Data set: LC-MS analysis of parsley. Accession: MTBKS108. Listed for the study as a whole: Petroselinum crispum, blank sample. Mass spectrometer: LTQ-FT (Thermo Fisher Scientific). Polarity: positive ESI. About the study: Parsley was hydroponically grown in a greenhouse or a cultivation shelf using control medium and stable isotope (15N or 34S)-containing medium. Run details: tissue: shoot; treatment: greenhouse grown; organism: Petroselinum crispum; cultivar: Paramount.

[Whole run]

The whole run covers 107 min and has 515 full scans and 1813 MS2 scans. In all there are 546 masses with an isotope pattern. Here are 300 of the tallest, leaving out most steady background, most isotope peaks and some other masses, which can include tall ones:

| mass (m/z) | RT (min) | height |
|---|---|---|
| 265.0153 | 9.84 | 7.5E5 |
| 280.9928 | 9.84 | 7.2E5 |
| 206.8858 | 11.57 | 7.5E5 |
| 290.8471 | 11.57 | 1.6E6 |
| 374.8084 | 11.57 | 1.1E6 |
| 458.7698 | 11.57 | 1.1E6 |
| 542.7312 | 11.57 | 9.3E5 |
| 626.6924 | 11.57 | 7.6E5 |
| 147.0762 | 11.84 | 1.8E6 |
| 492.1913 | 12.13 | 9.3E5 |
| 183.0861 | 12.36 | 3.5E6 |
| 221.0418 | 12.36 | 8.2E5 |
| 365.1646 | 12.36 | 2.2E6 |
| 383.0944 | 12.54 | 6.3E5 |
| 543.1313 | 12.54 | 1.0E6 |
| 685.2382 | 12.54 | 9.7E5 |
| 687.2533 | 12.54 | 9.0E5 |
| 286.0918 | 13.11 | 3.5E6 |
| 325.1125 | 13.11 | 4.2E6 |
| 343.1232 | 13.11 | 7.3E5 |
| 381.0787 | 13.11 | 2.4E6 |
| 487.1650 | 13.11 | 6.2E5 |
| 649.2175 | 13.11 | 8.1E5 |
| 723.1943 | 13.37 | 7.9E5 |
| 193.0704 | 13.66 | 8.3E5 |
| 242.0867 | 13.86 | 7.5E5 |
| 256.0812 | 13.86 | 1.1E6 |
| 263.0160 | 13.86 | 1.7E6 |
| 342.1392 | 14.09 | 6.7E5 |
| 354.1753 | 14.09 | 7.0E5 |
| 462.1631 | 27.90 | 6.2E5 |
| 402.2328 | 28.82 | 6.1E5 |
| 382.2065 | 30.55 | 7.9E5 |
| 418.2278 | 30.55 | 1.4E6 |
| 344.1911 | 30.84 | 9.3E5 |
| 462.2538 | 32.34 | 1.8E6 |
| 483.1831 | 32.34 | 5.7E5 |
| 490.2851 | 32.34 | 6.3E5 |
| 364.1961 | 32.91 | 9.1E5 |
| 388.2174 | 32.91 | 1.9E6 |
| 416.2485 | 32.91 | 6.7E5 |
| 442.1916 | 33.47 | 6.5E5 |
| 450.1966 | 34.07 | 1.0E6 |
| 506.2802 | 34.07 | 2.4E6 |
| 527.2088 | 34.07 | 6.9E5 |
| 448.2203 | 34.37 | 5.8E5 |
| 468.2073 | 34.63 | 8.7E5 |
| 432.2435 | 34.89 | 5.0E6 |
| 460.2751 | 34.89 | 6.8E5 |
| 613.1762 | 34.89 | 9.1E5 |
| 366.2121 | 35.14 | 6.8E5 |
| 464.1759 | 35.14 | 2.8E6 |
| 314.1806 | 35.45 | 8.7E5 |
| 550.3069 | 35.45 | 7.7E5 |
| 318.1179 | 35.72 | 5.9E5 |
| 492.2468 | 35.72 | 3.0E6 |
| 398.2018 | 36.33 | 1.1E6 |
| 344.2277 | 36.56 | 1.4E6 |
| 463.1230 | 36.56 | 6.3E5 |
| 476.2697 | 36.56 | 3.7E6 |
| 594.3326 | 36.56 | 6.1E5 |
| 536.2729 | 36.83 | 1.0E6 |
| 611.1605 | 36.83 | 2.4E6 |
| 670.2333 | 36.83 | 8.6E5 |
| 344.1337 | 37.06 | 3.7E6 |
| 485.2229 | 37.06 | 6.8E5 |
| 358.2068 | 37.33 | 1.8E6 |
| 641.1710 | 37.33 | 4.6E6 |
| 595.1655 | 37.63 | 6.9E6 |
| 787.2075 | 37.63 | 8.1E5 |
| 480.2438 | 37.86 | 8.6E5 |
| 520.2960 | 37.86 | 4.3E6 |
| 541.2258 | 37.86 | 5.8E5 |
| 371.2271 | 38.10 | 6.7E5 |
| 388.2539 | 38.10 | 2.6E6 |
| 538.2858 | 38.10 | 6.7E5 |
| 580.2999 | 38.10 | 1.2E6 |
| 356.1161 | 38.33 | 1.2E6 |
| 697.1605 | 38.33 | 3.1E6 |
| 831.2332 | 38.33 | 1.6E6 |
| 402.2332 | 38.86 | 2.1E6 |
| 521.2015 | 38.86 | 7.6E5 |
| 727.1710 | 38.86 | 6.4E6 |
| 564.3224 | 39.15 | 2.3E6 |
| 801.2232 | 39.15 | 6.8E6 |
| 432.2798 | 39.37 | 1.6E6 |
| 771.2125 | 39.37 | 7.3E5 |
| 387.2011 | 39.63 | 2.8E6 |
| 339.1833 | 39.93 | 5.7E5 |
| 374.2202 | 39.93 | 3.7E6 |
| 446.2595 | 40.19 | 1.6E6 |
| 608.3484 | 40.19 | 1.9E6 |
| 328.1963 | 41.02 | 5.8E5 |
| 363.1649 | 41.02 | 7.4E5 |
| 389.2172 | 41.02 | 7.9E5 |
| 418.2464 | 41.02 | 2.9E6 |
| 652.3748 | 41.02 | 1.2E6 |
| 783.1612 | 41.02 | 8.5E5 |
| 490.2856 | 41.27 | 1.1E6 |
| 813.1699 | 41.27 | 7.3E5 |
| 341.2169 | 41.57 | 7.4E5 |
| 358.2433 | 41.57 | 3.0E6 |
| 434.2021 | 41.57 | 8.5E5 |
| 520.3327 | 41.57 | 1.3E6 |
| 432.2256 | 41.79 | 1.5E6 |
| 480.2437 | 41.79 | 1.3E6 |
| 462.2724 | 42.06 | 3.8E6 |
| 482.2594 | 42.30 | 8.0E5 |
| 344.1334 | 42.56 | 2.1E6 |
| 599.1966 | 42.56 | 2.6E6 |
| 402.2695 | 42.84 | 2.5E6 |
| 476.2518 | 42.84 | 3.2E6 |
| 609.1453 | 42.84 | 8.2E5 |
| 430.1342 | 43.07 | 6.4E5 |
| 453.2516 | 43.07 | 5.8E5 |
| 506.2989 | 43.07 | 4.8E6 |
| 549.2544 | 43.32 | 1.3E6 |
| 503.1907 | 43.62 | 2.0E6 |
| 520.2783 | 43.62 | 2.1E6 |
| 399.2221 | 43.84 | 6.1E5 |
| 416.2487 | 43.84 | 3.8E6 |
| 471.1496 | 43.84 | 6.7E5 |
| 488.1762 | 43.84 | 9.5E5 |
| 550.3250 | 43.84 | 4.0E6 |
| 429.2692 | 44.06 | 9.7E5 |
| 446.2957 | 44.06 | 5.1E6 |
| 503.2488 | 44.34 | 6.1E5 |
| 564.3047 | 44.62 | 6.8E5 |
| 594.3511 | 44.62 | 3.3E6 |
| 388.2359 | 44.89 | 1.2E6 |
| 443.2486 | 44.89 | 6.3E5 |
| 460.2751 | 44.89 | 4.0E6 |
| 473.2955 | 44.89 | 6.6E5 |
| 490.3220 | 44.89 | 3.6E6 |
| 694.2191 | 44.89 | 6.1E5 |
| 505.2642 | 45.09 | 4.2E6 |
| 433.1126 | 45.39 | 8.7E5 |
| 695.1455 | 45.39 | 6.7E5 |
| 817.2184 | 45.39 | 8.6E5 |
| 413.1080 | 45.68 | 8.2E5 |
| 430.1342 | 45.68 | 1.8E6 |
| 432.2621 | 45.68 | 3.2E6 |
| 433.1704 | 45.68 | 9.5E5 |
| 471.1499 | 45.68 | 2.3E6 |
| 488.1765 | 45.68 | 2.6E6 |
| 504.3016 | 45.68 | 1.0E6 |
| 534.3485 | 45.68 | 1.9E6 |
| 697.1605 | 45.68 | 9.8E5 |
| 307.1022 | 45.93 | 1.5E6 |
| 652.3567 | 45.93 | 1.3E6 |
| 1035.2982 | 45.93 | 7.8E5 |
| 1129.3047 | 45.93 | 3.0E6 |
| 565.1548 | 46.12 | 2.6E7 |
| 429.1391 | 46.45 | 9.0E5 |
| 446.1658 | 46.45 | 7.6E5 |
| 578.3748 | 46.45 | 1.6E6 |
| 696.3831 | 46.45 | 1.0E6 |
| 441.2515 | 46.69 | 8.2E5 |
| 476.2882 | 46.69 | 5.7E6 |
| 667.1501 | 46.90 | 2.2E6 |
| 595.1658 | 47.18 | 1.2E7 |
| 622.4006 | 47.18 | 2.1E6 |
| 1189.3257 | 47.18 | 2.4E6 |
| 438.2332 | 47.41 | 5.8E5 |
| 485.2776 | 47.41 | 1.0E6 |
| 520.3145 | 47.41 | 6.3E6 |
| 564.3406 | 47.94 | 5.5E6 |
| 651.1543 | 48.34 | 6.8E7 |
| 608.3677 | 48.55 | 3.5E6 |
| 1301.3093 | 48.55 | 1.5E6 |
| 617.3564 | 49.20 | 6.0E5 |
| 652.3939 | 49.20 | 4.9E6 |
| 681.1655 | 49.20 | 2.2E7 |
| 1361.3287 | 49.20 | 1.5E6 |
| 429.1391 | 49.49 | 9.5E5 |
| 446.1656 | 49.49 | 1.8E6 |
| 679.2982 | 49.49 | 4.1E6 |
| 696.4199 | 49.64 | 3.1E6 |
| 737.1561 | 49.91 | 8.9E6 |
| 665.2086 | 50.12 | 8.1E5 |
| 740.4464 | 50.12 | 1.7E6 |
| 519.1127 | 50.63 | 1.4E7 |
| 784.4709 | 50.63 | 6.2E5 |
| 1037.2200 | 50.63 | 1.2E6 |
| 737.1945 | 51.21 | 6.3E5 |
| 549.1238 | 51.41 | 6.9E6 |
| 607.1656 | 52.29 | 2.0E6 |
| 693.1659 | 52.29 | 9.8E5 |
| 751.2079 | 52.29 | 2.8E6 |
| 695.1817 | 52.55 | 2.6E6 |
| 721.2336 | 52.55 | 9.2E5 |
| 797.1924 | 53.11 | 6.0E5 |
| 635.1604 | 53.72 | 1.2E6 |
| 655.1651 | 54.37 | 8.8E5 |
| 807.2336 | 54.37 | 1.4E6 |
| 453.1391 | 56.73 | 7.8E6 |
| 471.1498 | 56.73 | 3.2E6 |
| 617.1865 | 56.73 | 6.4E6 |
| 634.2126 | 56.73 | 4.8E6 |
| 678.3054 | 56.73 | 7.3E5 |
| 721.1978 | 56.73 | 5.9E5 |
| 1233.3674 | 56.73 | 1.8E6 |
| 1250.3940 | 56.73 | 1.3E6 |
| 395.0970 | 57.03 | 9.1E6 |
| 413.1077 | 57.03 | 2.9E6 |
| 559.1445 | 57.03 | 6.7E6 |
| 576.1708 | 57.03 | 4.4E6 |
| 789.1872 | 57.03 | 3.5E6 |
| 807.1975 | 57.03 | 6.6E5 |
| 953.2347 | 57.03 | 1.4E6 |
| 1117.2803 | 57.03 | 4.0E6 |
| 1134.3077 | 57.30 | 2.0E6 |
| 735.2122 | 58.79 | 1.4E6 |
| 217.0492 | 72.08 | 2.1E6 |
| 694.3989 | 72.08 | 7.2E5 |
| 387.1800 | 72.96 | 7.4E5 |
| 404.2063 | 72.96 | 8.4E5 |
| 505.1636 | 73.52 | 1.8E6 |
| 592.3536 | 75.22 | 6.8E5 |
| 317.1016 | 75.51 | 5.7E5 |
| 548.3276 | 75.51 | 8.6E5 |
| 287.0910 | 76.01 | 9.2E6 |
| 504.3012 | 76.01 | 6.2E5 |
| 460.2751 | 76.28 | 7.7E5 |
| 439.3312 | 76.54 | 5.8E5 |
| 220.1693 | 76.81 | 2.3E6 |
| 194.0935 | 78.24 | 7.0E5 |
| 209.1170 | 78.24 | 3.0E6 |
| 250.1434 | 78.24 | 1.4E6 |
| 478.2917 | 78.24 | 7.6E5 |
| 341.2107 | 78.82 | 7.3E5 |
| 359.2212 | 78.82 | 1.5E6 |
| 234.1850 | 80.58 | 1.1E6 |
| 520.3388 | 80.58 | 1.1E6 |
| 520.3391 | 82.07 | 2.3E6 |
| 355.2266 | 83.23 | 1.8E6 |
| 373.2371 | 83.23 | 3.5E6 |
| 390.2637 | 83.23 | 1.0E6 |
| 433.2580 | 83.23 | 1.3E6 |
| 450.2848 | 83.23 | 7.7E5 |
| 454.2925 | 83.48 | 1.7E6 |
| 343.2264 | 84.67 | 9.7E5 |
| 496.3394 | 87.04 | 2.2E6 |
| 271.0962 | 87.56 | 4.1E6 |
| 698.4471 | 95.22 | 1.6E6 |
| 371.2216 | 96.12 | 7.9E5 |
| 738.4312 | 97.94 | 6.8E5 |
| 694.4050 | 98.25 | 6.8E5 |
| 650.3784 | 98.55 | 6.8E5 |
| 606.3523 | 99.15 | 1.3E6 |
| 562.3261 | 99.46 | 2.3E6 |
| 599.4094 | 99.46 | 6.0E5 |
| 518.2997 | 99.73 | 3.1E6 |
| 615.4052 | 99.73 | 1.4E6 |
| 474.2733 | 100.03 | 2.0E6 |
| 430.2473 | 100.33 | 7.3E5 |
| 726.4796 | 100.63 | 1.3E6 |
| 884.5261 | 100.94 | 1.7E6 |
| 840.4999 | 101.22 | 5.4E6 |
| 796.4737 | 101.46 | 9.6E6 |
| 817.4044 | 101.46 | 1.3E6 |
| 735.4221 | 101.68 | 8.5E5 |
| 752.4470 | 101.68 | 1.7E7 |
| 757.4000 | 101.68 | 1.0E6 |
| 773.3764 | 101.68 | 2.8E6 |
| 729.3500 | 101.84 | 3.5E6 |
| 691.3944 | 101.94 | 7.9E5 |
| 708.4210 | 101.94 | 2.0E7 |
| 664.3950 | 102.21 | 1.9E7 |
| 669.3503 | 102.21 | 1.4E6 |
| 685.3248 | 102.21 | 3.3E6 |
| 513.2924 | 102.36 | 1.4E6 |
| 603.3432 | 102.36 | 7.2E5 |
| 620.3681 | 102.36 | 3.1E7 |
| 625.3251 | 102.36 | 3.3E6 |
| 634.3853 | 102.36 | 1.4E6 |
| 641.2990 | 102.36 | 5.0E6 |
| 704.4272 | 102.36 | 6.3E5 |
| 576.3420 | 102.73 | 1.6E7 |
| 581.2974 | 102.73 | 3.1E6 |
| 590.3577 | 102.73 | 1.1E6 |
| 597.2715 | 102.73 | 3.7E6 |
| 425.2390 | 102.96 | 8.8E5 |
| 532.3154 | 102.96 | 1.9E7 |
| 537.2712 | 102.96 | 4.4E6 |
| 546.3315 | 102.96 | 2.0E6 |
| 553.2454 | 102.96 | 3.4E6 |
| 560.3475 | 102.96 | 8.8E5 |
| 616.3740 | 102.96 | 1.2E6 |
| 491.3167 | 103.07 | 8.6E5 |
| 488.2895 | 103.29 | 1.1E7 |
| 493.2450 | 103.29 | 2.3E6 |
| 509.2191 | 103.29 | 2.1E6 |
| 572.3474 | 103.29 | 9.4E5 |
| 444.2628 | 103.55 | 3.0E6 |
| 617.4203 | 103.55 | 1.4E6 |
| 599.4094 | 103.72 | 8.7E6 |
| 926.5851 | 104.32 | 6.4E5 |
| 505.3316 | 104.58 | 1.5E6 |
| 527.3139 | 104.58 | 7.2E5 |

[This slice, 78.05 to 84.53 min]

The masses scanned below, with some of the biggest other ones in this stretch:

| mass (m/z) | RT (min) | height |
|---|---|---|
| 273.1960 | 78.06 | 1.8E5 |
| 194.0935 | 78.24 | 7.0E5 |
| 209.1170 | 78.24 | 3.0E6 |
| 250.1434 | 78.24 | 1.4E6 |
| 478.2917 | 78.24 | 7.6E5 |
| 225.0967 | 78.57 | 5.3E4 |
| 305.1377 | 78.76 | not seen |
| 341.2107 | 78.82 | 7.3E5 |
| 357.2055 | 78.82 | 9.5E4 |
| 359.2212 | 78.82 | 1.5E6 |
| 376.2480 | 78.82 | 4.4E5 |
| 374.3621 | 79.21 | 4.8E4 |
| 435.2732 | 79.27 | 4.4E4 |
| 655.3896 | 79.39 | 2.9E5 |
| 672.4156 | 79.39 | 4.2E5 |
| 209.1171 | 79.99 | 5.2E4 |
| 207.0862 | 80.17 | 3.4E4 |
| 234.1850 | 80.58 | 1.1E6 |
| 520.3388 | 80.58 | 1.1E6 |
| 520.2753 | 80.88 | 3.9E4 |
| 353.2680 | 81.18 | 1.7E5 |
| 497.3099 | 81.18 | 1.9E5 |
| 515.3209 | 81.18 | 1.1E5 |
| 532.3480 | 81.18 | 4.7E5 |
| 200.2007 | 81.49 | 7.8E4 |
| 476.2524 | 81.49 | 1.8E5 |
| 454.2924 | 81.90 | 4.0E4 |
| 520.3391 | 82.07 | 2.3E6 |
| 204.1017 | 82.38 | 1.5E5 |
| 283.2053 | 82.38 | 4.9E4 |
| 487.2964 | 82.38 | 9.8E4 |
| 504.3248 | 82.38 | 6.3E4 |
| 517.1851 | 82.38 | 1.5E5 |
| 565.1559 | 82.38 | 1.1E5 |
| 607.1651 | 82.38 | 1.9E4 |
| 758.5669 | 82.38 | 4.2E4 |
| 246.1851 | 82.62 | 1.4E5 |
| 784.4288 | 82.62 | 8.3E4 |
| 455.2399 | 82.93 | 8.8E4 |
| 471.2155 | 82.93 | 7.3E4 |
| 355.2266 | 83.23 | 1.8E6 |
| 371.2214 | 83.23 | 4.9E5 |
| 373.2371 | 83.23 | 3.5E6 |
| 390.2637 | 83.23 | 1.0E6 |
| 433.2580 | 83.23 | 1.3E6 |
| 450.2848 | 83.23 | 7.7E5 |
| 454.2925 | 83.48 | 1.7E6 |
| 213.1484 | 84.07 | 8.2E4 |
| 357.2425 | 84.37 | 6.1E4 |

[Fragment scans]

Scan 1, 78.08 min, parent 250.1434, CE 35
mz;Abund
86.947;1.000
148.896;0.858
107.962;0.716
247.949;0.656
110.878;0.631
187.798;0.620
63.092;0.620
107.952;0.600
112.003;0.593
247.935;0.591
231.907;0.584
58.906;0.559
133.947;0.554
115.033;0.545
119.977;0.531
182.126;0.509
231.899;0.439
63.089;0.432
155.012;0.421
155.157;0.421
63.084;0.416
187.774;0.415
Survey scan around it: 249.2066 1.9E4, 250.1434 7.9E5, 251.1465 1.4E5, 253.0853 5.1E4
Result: The ion is C14H20NO3+. This ion alone may not settle the call. Much of the strong signal is not assigned to this ion.

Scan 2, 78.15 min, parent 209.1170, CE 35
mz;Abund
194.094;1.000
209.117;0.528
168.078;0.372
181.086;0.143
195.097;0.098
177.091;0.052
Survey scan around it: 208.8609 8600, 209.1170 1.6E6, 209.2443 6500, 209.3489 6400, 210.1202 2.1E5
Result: The ion is C12H17O3+. Estimated probability 1.00. Likely class: Phenol ethers.
Peaks: 209.117 C12H17O3+ precursor; 194.094 C11H14O3+•; 181.086 C10H13O3+; 177.091 C11H13O2+; 168.078 C9H12O3+•

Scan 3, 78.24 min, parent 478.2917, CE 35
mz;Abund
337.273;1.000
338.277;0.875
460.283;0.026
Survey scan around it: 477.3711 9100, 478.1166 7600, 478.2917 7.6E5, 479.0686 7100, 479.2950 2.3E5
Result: The ion is C23H45NO7P+. Estimated probability 0.91.
Peaks: 337.273 C21H37O3+

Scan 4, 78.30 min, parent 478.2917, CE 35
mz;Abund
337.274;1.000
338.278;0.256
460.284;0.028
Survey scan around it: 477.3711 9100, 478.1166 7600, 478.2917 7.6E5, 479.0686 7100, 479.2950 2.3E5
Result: The ion is C23H45NO7P+. Estimated probability 0.99. Likely class: Glycerophospholipids.
Peaks: 337.274 C21H37O3+

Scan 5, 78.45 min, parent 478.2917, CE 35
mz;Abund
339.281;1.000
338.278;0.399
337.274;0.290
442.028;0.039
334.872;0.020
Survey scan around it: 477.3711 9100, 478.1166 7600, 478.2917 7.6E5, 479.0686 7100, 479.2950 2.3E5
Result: The ion is C23H45NO7P+. Estimated probability 0.97. Likely class: Glycerophospholipids. This scan alone may not settle the call.
Peaks: 337.274 C21H37O3+

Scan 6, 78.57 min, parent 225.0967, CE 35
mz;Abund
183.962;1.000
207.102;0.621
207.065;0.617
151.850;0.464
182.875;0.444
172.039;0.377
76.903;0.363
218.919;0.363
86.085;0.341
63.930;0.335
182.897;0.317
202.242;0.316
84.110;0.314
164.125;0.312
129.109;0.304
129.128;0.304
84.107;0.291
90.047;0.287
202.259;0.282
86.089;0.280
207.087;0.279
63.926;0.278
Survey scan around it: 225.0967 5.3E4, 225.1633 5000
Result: Losses from the precursor: H2O to 207.087.

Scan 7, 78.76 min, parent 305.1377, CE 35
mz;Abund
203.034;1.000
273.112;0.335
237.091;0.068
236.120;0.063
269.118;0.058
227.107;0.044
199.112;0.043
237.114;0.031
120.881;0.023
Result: Ion formula probably C17H21O5+. Estimated probability 0.82.
Peaks: 273.112 C16H17O4+; 269.118 C17H17O3+; 237.091 C16H13O2+; 227.107 C15H15O2+; 203.034 C11H7O4+; 199.112 C14H15O+

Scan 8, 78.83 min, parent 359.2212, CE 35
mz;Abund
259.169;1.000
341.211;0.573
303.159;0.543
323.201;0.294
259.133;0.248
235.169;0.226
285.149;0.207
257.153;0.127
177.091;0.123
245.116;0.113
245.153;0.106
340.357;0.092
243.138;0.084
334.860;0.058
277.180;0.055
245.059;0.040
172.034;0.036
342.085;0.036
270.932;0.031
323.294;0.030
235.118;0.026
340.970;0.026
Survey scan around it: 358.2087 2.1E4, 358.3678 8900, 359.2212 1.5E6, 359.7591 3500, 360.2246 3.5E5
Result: Ion C22H31O4+, likely [M+H]+ of C22H30O4; structure open. Estimated probability 0.73.
Structure candidates for C22H30O4 [M+H]+, most likely first: delta(9)-Tetrahydrocannabinolic acid, CCCCCc1cc2c(c(O)c1C(=O)O)C1C=C(C)CCC1C(C)(C)O2 0.13; something else 0.87
Peaks: 341.211 C22H29O3+; 323.201 C22H27O2+; 303.159 C18H23O4+; 285.149 C18H21O3+; 277.180 C17H25O3+; 259.169 C17H23O2+; 259.133 C16H19O3+; 257.153 C17H21O2+; 245.153 C16H21O2+; 245.116 C15H17O3+; 243.138 C16H19O2+; 235.169 C15H23O2+; 177.091 C11H13O2+

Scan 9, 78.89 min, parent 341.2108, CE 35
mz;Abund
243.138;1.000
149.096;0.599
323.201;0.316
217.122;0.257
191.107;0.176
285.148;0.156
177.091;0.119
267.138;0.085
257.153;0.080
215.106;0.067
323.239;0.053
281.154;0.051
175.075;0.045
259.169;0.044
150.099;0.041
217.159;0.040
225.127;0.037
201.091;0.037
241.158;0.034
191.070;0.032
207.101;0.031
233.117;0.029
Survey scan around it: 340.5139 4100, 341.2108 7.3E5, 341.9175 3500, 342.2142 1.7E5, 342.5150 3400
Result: Appears at about the same time as scan 8, and together they fit one molecule, C22H30O4, as [M+H]+ there and [M+H-H2O]+ here. The ion is then C22H29O3+.
Peaks: 323.201 C22H27O2+; 285.148 C18H21O3+; 281.154 C19H21O2+; 267.138 C18H19O2+; 259.169 C17H23O2+; 257.153 C17H21O2+; 243.138 C16H19O2+; 217.159 C15H21O+; 217.122 C14H17O2+; 215.106 C14H15O2+; 191.107 C12H15O2+; 177.091 C11H13O2+; 175.075 C11H11O2+; 149.096 C10H13O+

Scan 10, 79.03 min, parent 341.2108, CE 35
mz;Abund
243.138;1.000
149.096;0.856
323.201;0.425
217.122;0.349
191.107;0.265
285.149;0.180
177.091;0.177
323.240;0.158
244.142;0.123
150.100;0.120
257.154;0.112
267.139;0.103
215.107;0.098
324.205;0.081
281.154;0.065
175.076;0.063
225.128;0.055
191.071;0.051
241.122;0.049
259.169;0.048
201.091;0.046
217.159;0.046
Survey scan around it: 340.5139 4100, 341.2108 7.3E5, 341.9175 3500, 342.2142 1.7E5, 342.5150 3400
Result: This mass peaks at the same time as that of scan 8, and together they fit one molecule, C22H30O4, as [M+H]+ there and [M+H-H2O]+ here. That would make the ion C22H29O3+.
Peaks: 323.201 C22H27O2+; 285.149 C18H21O3+; 281.154 C19H21O2+; 267.139 C18H19O2+; 259.169 C17H23O2+; 257.154 C17H21O2+; 243.138 C16H19O2+; 241.122 C16H17O2+; 225.128 C16H17O+; 217.159 C15H21O+; 217.122 C14H17O2+; 215.107 C14H15O2+; 201.091 C13H13O2+; 191.107 C12H15O2+; 191.071 C11H11O3+; 177.091 C11H13O2+; 175.076 C11H11O2+; 149.096 C10H13O+

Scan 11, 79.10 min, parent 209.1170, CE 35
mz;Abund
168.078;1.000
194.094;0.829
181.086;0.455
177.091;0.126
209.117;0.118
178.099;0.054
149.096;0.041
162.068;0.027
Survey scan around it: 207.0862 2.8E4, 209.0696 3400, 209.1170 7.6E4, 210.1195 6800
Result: The ion is C12H17O3+. Estimated probability 1.00. Likely class: Phenol ethers.
Peaks: 209.117 C12H17O3+ precursor; 194.094 C11H14O3+•; 181.086 C10H13O3+; 177.091 C11H13O2+; 168.078 C9H12O3+•; 149.096 C10H13O+

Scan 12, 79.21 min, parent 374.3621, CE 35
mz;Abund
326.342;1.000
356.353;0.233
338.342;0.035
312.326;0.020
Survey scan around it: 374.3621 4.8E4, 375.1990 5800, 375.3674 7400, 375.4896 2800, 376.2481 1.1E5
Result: The ion is C22H48NO3+. Estimated probability 0.95.
Peaks: 356.353 C22H46NO2+; 326.342 C21H44NO+

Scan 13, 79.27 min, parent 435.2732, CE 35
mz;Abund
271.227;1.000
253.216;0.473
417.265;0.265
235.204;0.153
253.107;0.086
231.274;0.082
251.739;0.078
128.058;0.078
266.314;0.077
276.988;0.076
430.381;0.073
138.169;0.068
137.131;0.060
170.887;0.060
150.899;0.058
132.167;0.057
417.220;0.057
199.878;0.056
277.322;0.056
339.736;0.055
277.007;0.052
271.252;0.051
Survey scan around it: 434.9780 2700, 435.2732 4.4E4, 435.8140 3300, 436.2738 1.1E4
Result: Formula candidates: C25H39O6+ 0.86. If C25H39O6+: peaks explained: 417.265 C25H37O5+, 271.227 C16H31O3+, 253.216 C16H29O2+, 253.107 C13H17O5+.

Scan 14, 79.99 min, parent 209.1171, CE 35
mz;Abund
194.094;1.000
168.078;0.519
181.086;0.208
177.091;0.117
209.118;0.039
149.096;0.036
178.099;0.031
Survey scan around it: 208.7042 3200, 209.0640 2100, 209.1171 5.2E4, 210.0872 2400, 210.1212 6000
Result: The ion is C12H17O3+. Estimated probability 1.00. Likely class: Phenol ethers.
Peaks: 209.118 C12H17O3+ precursor; 194.094 C11H14O3+•; 181.086 C10H13O3+; 177.091 C11H13O2+; 168.078 C9H12O3+•

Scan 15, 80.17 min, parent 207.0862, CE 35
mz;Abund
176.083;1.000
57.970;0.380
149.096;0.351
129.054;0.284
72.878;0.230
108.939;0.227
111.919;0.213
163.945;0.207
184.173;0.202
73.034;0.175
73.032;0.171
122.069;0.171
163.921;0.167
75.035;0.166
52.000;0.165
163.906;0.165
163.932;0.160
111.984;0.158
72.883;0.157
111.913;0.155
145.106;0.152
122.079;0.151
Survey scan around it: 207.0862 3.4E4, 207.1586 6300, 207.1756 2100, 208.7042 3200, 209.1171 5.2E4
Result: No annotation.

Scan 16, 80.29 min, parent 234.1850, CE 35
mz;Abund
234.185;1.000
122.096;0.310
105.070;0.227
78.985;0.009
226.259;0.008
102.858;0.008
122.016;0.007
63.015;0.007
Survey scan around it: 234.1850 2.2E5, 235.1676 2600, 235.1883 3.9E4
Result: The ion is C15H24NO+. Estimated probability 0.97.
Peaks: 234.185 C15H24NO+ precursor; 122.096 C8H12N+; 105.070 C8H9+

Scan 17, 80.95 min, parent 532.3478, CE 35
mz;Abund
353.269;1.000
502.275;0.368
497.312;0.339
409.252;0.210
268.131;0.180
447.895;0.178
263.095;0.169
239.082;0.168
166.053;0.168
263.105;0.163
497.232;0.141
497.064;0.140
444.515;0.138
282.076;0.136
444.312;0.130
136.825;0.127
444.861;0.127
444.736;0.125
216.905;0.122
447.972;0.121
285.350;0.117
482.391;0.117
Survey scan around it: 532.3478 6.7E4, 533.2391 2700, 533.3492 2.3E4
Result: Ion formula probably C27H50NO9+. This scan alone may not settle the call. Much of the strong signal is not assigned to this ion.

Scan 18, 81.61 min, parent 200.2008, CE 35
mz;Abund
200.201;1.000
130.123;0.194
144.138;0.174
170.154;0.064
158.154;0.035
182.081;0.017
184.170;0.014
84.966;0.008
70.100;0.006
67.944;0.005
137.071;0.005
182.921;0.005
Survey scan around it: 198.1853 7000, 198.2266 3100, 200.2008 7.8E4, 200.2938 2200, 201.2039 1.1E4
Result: Ion C12H26NO+, likely [M+H]+ of C12H25NO; structure open. Estimated probability 0.96.
Peaks: 200.201 C12H26NO+ precursor; 184.170 C11H22NO+; 170.154 C10H20NO+; 158.154 C9H20NO+; 144.138 C8H18NO+; 130.123 C7H16NO+

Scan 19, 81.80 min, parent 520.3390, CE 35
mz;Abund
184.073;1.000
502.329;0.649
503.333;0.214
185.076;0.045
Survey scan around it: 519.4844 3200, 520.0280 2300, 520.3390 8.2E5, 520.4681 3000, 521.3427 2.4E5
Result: Ion C26H51NO7P+, likely [M+H]+ of C26H50NO7P; structure open. Estimated probability 0.94.
Peaks: 502.329 C26H49NO6P+; 184.073 C5H15NO4P+

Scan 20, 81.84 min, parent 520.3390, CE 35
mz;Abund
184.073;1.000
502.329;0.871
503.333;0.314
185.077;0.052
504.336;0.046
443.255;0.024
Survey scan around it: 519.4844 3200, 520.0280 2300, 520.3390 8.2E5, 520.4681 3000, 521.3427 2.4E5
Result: Ion C26H51NO7P+, likely [M+H]+ of C26H50NO7P; structure open. Estimated probability 0.94.
Peaks: 502.329 C26H49NO6P+; 184.073 C5H15NO4P+

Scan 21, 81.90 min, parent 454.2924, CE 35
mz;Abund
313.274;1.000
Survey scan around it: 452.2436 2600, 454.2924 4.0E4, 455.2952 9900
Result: The ion is C21H45NO7P+. Estimated probability 0.98.
Peaks: 313.274 C19H37O3+

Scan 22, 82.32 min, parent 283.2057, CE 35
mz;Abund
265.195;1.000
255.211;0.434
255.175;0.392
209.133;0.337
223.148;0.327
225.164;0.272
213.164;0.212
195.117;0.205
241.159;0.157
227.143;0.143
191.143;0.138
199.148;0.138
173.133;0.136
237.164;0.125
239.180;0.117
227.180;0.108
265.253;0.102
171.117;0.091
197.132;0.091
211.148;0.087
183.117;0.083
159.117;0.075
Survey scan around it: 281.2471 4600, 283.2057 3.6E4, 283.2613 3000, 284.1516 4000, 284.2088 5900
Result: Ion formula probably C20H27O+. Estimated probability 0.80.
Peaks: 265.195 C20H25+; 255.211 C19H27+; 255.175 C18H23O+; 241.159 C17H21O+; 239.180 C18H23+; 237.164 C18H21+; 227.180 C17H23+; 227.143 C16H19O+; 225.164 C17H21+; 223.148 C17H19+; 213.164 C16H21+; 211.148 C16H19+; 209.133 C16H17+; 199.148 C15H19+; 197.132 C15H17+; 195.117 C15H15+; 191.143 C13H19O+; 183.117 C14H15+; 173.133 C13H17+; 171.117 C13H15+; 159.117 C12H15+

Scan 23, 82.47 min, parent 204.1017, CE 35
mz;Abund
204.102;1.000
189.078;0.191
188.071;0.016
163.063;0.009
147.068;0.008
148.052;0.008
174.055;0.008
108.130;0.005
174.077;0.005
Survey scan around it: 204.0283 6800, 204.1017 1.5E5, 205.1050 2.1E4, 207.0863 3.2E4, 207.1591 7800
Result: The ion is C12H14NO2+. Estimated probability 0.98.
Peaks: 204.102 C12H14NO2+ precursor; 189.078 C11H11NO2+•; 188.071 C11H10NO2+; 174.055 C10H8NO2+

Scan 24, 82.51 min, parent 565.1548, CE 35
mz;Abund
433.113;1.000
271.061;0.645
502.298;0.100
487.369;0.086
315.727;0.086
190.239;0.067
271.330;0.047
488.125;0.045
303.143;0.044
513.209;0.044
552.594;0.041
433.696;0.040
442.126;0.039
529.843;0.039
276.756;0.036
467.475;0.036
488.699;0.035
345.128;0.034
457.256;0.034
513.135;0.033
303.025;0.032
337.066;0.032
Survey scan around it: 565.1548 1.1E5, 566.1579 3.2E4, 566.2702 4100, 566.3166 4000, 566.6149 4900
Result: The ion is C26H29O14+. Estimated probability 0.91.
Peaks: 433.113 C21H21O10+; 303.143 C14H23O7+; 271.061 C15H11O5+

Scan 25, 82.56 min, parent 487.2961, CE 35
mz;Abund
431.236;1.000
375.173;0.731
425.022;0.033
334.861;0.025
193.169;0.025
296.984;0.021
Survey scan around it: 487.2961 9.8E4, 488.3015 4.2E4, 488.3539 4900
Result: Likely CC(C)(C)c1cc2c(c(C(C)(C)C)c1)OP(=O)(O)Oc1c(cc(C(C)(C)C)cc1C(C)(C)C)C2 (C29H43O4P, [M+H]+). Estimated probability 0.71.
Structure candidates for C29H43O4P [M+H]+, most likely first: CC(C)(C)c1cc2c(c(C(C)(C)C)c1)OP(=O)(O)Oc1c(cc(C(C)(C)C)cc1C(C)(C)C)C2 0.71; something else 0.29
Peaks: 431.236 C25H36O4P+; 375.173 C21H28O4P+

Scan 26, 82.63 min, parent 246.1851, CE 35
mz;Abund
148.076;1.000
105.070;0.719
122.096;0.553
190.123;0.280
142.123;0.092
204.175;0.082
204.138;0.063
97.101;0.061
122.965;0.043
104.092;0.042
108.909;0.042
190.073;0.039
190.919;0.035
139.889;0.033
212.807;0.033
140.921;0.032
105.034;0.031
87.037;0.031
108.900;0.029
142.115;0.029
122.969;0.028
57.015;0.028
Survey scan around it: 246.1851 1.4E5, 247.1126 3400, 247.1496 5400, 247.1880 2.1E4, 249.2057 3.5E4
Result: Ion C16H24NO+, likely [M+H]+ of C16H23NO; structure open. Estimated probability 0.75.
Structure candidates for C16H25NO2 [M+H-H2O]+, most likely first: CCCCCC(O)CC(=O)NCCc1ccccc1 (in silico) 0.13; something else 0.87
Peaks: 204.175 C14H22N+; 204.138 C13H18NO+; 190.123 C12H16NO+; 148.076 C9H10NO+; 142.123 C8H16NO+; 122.096 C8H12N+; 105.070 C8H9+; 97.101 C7H13+

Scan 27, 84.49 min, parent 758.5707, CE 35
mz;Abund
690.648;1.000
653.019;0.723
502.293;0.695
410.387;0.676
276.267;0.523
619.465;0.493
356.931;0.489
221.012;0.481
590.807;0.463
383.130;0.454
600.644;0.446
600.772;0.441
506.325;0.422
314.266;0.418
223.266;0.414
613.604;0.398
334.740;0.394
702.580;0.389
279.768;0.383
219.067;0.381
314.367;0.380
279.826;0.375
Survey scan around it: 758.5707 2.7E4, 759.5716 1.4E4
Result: Ion formula probably C42H81NO8P+. This scan alone may not settle the call. Much of the strong signal is not assigned to this ion.

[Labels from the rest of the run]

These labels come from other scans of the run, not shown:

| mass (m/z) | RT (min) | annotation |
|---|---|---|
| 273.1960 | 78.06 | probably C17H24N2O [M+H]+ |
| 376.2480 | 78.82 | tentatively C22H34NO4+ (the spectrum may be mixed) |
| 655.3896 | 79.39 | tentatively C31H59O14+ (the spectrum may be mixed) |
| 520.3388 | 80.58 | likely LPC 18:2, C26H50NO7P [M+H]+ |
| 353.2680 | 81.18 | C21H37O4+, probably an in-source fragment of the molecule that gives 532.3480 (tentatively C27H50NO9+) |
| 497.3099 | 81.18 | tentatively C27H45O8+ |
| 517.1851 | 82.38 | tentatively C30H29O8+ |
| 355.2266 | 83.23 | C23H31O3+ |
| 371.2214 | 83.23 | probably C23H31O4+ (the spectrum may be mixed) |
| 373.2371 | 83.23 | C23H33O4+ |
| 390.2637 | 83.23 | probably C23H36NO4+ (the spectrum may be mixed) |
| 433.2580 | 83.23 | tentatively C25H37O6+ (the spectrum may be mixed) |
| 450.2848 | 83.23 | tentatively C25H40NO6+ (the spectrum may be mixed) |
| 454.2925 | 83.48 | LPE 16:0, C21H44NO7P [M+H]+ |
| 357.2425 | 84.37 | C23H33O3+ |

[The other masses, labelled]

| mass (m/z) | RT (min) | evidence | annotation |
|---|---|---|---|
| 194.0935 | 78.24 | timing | probably an in-source fragment of the molecule that gives 209.1170 (C12H17O3+) |
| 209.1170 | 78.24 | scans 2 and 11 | C12H17O3+ |
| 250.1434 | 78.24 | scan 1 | probably C14H20NO3+ (the spectrum may be mixed) |
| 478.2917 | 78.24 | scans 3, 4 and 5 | C23H45NO7P+ |
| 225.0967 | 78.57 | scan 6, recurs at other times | unknown (perhaps background, or a peak's tail) |
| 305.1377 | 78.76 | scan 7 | tentatively C17H21O5+ (not in the survey scan, so doubtful) |
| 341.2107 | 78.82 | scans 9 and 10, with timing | probably [M+H-H2O]+ of the molecule that gives 359.2212 (C22H30O4) |
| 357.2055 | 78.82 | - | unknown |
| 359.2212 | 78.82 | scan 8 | probably C22H30O4 [M+H]+ |
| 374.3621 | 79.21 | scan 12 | C22H48NO3+ |
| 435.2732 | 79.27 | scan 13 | unknown |
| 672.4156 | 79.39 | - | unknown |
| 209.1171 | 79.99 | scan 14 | C12H17O3+ |
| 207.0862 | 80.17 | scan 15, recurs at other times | unknown (perhaps background, or a peak's tail) |
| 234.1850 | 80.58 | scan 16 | C15H24NO+ |
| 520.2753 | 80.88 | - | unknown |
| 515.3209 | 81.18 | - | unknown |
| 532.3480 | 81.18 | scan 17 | tentatively C27H50NO9+ (the spectrum may be mixed) |
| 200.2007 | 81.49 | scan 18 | probably C12H25NO [M+H]+ |
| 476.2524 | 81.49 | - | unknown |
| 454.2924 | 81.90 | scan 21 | C21H45NO7P+ |
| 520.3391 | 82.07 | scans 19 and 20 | probably C26H50NO7P [M+H]+ |
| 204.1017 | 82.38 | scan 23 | C12H14NO2+ |
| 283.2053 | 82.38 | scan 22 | tentatively C20H27O+ |
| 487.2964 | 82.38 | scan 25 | likely CC(C)(C)c1cc2c(c(C(C)(C)C)c1)OP(=O)(O)Oc1c(cc(C(C)(C)C)cc1C(C)(C)C)C2, C29H43O4P [M+H]+, usually a lab contaminant |
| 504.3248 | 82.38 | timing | probably [M+NH4]+ of the molecule that gives 487.2964 (C29H43O4P), usually a lab contaminant |
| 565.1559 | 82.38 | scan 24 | C26H29O14+ |
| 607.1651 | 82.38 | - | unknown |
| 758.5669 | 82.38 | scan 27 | tentatively C42H81NO8P+ (the spectrum may be mixed) |
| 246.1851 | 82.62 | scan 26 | probably C16H23NO [M+H]+ |
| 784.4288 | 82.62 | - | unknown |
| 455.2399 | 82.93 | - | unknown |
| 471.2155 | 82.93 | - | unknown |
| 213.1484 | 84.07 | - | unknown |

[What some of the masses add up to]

- At 78.82 min, 2 masses probably come from one molecule, C22H30O4: 359.2212 [M+H]+ and 341.2107 [M+H-H2O]+.
- At 82.38 min, 2 masses probably come from one molecule, likely CC(C)(C)c1cc2c(c(C(C)(C)C)c1)OP(=O)(O)Oc1c(cc(C(C)(C)C)cc1C(C)(C)C)C2 (C29H43O4P), usually a lab contaminant: 487.2964 [M+H]+ and 504.3248 [M+NH4]+.